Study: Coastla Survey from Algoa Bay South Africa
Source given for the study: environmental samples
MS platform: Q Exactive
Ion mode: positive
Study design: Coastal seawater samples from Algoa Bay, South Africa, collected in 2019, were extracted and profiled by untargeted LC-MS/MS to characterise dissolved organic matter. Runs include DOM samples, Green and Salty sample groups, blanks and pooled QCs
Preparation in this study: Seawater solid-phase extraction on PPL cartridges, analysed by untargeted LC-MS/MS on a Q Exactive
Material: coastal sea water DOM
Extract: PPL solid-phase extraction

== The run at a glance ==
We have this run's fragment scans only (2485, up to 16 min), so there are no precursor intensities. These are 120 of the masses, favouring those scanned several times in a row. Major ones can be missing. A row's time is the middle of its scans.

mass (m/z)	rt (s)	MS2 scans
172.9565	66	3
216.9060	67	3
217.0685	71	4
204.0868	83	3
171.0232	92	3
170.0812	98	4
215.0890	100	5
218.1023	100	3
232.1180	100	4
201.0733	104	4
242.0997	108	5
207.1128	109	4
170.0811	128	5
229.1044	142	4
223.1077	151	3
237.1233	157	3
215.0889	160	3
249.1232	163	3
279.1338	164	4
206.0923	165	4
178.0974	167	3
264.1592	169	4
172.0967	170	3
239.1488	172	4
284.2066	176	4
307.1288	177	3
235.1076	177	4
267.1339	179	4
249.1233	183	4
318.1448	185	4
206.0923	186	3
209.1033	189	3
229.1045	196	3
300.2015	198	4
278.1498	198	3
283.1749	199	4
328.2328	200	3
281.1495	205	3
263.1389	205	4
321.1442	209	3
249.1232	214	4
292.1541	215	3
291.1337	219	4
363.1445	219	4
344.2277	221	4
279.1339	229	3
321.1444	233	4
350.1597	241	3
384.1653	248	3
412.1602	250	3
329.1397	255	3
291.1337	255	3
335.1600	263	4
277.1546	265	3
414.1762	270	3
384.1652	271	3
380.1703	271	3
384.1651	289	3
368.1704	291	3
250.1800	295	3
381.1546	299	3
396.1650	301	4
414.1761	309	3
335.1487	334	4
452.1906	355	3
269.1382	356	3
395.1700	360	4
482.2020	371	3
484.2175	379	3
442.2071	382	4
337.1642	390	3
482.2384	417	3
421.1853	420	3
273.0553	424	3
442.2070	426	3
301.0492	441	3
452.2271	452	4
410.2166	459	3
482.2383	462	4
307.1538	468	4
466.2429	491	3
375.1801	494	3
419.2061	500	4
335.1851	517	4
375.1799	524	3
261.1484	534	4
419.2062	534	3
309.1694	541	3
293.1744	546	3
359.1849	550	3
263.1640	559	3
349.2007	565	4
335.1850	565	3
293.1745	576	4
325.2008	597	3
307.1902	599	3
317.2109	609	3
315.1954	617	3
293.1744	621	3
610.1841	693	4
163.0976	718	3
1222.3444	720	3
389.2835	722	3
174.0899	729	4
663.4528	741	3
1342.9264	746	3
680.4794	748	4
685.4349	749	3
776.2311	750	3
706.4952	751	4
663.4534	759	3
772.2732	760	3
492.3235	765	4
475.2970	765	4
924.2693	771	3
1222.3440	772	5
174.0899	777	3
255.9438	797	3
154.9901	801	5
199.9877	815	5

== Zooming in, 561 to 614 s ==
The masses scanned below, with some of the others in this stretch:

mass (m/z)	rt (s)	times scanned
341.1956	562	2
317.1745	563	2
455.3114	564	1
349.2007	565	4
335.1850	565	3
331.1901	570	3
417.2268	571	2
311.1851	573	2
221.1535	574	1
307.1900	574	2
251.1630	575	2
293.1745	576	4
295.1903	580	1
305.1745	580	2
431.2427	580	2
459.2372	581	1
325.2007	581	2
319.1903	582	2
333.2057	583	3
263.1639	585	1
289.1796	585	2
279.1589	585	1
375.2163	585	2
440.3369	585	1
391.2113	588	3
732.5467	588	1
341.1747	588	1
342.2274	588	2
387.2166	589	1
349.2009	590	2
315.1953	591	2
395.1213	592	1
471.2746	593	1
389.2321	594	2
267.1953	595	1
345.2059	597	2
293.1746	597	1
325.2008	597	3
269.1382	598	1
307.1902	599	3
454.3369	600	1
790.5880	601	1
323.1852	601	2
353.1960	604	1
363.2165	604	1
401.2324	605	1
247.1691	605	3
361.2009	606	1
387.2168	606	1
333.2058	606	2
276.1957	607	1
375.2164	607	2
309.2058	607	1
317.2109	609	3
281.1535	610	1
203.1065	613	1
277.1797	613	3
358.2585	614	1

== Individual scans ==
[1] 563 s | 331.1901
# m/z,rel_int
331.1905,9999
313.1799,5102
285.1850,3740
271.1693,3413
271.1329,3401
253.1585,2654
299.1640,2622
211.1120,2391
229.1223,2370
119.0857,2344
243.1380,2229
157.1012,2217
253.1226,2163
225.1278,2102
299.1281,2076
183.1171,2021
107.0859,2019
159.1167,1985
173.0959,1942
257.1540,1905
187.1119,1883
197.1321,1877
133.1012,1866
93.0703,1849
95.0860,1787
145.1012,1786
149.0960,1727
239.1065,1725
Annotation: Fragments: 313.1799 C20H25O3+, 285.1850 C19H25O2+, 271.1693 C18H23O2+, 271.1329 C17H19O3+. Ion formula C20H27O4+; adduct and structure open. (p = 1.00)

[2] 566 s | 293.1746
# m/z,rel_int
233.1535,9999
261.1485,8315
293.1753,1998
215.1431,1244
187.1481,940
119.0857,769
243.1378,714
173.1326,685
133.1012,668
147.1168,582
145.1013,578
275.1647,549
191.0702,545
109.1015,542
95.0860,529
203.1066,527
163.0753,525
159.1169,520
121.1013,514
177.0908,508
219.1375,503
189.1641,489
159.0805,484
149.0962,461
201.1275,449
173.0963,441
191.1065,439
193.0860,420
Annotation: Fragment formulas: 261.1485 C16H21O3+, 243.1378 C16H19O2+, 233.1535 C15H21O2+, 215.1431 C15H19O+, 187.1481 C14H19+, 119.0857 C9H11+. Ion formula C17H25O4+; adduct and structure open. (p = 1.00)

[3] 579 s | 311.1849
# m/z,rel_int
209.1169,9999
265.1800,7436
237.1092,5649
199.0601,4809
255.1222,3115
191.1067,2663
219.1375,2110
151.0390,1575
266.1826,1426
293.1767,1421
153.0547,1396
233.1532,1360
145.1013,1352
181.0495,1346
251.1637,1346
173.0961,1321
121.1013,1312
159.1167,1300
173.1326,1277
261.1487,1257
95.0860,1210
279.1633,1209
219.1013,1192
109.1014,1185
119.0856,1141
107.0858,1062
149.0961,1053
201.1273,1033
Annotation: Losses from the precursor: CH2O2 to 265.1800, C4H8 to 255.1222, C2H4O2 to 251.1637. Fragment formulas: 265.1800 C16H25O3+, 255.1222 C13H19O5+, 209.1169 C12H17O3+, 199.0601 C9H11O5+. Ion C17H27O5+, likely [M+H]+ of C17H26O5; structure open. (p = 0.88)

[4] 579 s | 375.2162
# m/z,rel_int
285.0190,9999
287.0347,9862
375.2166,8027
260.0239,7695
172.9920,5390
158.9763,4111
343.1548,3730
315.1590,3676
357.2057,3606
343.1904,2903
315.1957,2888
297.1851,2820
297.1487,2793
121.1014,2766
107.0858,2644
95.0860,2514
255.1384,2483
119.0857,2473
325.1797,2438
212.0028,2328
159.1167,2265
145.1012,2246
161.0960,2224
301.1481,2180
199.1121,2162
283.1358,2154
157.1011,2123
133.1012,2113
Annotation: Losses from the precursor: H2O to 357.2057, CH4O to 343.1904, C2H4O2 to 315.1957. Fragments: 357.2057 C22H29O4+, 343.1904 C21H27O4+, 315.1957 C20H27O3+, 315.1590 C19H23O4+, 297.1851 C20H25O2+, 297.1487 C19H21O3+. Ion C22H31O5+, likely [M+H]+ of C22H30O5; structure open. (p = 0.70)

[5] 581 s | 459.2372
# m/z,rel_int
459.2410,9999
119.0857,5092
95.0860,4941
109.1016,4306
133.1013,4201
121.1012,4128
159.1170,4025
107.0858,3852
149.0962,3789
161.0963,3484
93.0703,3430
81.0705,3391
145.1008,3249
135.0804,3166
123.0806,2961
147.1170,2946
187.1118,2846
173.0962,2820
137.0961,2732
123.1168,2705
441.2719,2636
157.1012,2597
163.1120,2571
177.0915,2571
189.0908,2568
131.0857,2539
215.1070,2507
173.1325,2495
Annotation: Peaks explained: 119.0857 C9H11+, 95.0860 C7H11+. Ion formula C26H35O7+; adduct and structure open. (p = 1.00)

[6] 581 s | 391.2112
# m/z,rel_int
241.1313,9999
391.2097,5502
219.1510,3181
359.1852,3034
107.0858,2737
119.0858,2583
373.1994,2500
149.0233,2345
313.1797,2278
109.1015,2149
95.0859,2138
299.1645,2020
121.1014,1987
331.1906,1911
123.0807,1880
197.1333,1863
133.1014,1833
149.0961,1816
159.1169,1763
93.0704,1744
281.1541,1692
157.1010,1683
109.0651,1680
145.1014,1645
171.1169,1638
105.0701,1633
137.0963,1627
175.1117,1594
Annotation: Losses from the precursor: CH4O to 359.1852, C2H4O2 to 331.1906. Peaks explained: 359.1852 C21H27O5+, 149.0233 C8H5O3+, 119.0858 C9H11+, 107.0858 C8H11+. Ion formula C22H31O6+; adduct and structure open. (p = 0.99)

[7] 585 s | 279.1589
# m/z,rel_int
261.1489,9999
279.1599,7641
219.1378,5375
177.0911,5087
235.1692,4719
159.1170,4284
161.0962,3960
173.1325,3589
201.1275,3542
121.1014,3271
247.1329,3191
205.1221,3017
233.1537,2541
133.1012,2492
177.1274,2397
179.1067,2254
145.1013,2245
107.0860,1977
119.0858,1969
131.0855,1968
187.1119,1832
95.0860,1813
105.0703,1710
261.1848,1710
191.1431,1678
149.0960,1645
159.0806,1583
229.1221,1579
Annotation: Peaks explained: 261.1489 C16H21O3+, 219.1378 C14H19O2+. Level 3: related to the [M+H]+ ion of Eremofortin B, CC(C)=C1CC2(C)C(=CC1=O)C1OC1C(O)C2C, with +CH2O (+30.0106 Da). Likely C16H22O4, observed as [M+H]+. The link is tentative.

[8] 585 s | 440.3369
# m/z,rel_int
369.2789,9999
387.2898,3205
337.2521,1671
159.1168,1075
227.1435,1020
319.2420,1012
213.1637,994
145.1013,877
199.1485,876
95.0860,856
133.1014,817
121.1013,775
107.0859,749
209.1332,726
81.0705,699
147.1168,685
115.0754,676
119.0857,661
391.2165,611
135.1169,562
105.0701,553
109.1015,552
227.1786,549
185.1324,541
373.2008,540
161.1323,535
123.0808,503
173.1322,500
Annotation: Fragment formulas: 387.2898 C25H39O3+, 369.2789 C25H37O2+, 337.2521 C24H33O+, 227.1435 C16H19O+, 213.1637 C16H21+, 199.1485 C15H19+. Ion formula C25H46NO5+; adduct and structure open. (p = 1.00) Class: Steroids and steroid derivatives.

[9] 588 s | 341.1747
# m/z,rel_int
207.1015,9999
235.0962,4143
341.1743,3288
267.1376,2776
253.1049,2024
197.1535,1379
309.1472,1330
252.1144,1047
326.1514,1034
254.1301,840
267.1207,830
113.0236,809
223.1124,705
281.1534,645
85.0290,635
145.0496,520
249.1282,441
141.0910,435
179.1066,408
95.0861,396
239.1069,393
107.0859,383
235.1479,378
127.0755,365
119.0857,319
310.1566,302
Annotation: Peaks explained: 235.0962 C13H15O4+, 207.1015 C12H15O3+. Ion formula C21H25O4+; adduct and structure open. (p = 0.99)

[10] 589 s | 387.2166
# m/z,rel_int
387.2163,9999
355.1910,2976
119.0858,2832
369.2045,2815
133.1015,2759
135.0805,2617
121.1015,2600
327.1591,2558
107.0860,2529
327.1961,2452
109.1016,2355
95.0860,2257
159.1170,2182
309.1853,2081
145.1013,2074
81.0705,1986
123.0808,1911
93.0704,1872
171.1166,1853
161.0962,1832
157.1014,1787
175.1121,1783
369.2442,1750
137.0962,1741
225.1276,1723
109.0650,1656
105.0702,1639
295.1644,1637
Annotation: Fragment formulas: 355.1910 C22H27O4+, 327.1961 C21H27O3+, 327.1591 C20H23O4+, 119.0858 C9H11+, 109.1016 C8H13+, 107.0860 C8H11+. Ion formula C23H31O5+; adduct and structure open. (p = 1.00)

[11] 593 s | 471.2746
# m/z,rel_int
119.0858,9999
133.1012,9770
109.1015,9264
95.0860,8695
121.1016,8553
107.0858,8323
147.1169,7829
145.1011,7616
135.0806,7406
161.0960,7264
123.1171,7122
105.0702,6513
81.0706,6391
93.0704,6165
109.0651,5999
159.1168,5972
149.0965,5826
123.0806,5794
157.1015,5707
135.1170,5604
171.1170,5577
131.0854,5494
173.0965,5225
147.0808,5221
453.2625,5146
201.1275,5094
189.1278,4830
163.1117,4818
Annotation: Assigned ions: 119.0858 C9H11+, 109.1015 C8H13+, 107.0858 C8H11+, 95.0860 C7H11+. Ion formula C28H39O6+; adduct and structure open. (p = 0.99)

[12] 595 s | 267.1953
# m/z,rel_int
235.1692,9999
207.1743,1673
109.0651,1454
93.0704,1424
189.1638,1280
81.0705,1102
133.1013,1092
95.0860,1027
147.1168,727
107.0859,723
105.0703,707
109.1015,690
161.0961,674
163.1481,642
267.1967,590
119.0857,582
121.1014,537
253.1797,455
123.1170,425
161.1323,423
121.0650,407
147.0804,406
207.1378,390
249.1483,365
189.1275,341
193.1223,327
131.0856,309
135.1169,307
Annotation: Fragment formulas: 235.1692 C15H23O2+, 207.1743 C14H23O+, 189.1638 C14H21+, 109.0651 C7H9O+, 93.0704 C7H9+, 81.0705 C6H9+. Ion formula C16H27O3+; adduct and structure open. (p = 1.00)

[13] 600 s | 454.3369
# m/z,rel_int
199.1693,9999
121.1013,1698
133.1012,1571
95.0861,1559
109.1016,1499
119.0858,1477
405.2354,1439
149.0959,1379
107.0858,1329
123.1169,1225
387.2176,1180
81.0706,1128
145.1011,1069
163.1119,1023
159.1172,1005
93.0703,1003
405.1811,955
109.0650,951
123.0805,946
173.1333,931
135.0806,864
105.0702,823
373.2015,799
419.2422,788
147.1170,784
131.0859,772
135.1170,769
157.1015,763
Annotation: Ion C22H48NO8+, likely [M+NH4]+ of C22H44O8; structure open. (p = 0.89). Class: Fatty Acyls. A better scan would help confirm this.
Structure candidates for C22H44O8 [M+NH4]+, most likely first: CCCCCCCCCC(=O)OCCOCCOCCOCCOCCOCCO, p=0.40; not listed, p=0.60

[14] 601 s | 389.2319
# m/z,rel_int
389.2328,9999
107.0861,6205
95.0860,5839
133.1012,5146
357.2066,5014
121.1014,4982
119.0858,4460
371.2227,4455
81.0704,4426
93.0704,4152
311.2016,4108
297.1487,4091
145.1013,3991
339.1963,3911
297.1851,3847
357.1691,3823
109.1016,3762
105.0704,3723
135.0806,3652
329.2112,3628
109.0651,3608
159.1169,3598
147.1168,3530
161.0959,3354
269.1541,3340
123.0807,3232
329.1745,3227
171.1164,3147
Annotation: Fragment formulas: 107.0861 C8H11+, 95.0860 C7H11+. Ion formula C23H33O5+; adduct and structure open. (p = 1.00)

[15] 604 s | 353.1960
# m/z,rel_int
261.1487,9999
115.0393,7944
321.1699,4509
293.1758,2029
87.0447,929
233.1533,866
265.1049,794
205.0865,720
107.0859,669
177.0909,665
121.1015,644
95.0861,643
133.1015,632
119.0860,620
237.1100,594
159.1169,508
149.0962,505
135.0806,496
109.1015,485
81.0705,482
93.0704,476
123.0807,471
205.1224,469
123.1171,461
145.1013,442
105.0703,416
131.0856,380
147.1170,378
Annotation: Losses from the precursor: CH4O to 321.1699, C2H4O2 to 293.1758. Fragment formulas: 261.1487 C16H21O3+, 115.0393 C5H7O3+. Ion C19H29O6+, likely [M+H]+ of C19H28O6; structure open. (p = 0.86)

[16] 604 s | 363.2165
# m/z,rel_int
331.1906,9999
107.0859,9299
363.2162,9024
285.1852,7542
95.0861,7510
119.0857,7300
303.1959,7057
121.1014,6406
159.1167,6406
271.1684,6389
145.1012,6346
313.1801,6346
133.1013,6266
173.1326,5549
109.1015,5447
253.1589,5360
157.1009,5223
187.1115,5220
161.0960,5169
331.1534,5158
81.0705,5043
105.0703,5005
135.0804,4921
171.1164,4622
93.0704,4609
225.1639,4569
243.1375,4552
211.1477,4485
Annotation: Peaks explained: 331.1906 C20H27O4+, 303.1959 C19H27O3+, 285.1852 C19H25O2+, 119.0857 C9H11+, 107.0859 C8H11+, 95.0861 C7H11+. Ion C21H31O5+, likely [M+H]+ of C21H30O5; structure open. (p = 0.71)

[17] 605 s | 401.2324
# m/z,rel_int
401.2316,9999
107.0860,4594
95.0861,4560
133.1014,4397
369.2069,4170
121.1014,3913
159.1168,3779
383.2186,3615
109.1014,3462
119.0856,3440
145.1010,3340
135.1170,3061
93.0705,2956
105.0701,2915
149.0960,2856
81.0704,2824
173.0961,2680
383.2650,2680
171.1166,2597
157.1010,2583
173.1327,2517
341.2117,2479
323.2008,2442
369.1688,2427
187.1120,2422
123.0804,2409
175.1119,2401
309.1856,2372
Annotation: Assigned product ions: 107.0860 C8H11+, 95.0861 C7H11+. Ion formula C24H33O5+; adduct and structure open. (p = 1.00)

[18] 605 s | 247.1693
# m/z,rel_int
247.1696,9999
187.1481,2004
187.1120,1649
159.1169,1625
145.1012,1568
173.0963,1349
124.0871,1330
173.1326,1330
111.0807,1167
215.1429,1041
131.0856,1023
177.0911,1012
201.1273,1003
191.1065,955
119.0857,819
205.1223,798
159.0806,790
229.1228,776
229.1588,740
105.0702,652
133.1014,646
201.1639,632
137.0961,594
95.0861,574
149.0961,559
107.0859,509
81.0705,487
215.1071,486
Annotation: Assigned product ions: 215.1429 C15H19O+, 187.1481 C14H19+, 187.1120 C13H15O+, 173.1326 C13H17+, 131.0856 C10H11+, 111.0807 C7H11O+. Ion formula C16H23O2+; adduct and structure open. (p = 1.00)

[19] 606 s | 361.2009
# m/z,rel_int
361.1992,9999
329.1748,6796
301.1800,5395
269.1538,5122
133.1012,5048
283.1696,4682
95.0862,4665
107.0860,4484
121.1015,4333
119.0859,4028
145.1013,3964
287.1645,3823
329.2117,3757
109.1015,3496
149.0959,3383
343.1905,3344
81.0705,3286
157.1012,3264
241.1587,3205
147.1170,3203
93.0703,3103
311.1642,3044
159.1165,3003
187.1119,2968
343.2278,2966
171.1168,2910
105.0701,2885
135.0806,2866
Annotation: Ion formula C21H29O5+; adduct and structure open. (p = 0.98)

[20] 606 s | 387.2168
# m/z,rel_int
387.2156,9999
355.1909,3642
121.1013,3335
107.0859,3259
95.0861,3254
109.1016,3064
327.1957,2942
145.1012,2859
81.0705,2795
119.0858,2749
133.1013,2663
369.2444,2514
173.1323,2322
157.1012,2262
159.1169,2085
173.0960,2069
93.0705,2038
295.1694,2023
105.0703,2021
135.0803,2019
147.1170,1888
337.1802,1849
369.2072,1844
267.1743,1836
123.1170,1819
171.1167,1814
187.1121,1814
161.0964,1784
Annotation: Assigned ions: 355.1909 C22H27O4+, 107.0859 C8H11+. Ion formula C23H31O5+; adduct and structure open. (p = 1.00)

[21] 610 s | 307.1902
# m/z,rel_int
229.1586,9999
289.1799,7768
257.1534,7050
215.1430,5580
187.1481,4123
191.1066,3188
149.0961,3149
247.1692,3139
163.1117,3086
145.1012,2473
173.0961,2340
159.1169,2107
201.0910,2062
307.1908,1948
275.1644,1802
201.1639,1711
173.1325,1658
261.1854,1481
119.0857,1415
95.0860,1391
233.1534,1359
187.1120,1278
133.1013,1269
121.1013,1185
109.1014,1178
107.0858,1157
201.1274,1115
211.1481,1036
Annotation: Fragments: 289.1799 C18H25O3+, 257.1534 C17H21O2+, 229.1586 C16H21O+. Ion formula C18H27O4+; adduct and structure open. (p = 1.00)

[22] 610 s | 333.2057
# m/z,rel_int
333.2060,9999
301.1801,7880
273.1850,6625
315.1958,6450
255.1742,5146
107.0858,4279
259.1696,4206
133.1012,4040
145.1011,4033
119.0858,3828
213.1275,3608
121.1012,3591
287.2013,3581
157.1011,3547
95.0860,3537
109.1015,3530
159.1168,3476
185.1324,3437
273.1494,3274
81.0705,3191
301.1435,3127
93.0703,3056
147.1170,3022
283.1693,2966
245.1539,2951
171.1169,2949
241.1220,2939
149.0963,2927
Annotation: Fragment formulas: 301.1801 C19H25O3+, 273.1850 C18H25O2+. Ion formula C20H29O4+; adduct and structure open. (p = 1.00)

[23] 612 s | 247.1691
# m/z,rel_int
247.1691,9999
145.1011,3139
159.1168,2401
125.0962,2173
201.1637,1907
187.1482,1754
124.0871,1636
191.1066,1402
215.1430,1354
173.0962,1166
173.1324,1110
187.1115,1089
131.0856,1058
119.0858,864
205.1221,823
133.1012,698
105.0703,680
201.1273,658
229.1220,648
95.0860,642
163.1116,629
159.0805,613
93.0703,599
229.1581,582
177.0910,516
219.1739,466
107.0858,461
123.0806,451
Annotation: Assigned ions: 201.1637 C15H21+, 187.1482 C14H19+, 125.0962 C8H13O+. Ion formula C16H23O2+; adduct and structure open. (p = 1.00)

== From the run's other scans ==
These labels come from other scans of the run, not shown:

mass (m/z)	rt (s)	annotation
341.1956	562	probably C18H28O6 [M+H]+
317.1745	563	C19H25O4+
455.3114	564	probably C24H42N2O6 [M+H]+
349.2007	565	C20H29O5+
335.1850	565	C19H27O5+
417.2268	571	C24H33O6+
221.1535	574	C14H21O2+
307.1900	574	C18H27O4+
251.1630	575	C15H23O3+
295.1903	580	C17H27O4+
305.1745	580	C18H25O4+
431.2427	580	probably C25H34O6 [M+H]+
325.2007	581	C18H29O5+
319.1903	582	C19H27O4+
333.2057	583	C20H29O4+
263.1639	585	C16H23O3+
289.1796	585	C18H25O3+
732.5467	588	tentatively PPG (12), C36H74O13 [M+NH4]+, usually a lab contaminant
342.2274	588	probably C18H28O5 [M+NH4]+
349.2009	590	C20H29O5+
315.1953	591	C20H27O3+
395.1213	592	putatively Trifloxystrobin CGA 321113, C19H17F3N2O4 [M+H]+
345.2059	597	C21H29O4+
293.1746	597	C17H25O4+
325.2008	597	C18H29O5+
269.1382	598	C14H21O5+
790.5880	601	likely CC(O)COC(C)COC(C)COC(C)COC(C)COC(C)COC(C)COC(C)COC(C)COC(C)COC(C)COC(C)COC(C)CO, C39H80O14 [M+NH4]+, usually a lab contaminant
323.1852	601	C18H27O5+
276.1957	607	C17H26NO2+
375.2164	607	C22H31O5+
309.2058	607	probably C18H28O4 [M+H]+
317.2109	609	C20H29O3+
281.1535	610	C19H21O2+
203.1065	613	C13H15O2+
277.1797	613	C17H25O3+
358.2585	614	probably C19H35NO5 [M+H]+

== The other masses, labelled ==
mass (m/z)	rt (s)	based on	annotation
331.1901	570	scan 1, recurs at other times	C20H27O4+ (perhaps background, or a peak's tail)
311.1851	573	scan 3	probably C17H26O5 [M+H]+
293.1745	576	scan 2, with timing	probably [M+H-H2O]+ of the molecule that gives 311.1851 (C17H26O5)
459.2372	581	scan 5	C26H35O7+
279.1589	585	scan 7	probably C16H22O4 [M+H]+
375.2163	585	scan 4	probably C22H30O5 [M+H]+
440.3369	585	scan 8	C25H46NO5+
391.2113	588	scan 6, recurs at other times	C22H31O6+ (perhaps background, or a peak's tail)
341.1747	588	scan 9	C21H25O4+
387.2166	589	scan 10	C23H31O5+
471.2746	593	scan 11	C28H39O6+
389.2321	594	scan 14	C23H33O5+
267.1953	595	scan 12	C16H27O3+
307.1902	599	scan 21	C18H27O4+
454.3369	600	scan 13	probably C22H44O8 [M+NH4]+
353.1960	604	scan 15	probably C19H28O6 [M+H]+
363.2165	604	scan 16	probably C21H30O5 [M+H]+
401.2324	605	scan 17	C24H33O5+
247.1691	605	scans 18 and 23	C16H23O2+
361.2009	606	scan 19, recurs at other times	C21H29O5+ (perhaps background, or a peak's tail)
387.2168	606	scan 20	C23H31O5+
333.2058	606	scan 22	C20H29O4+

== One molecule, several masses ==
- At 573 s, 2 masses probably come from one molecule, C17H26O5: 311.1851 [M+H]+ and 293.1745 [M+H-H2O]+.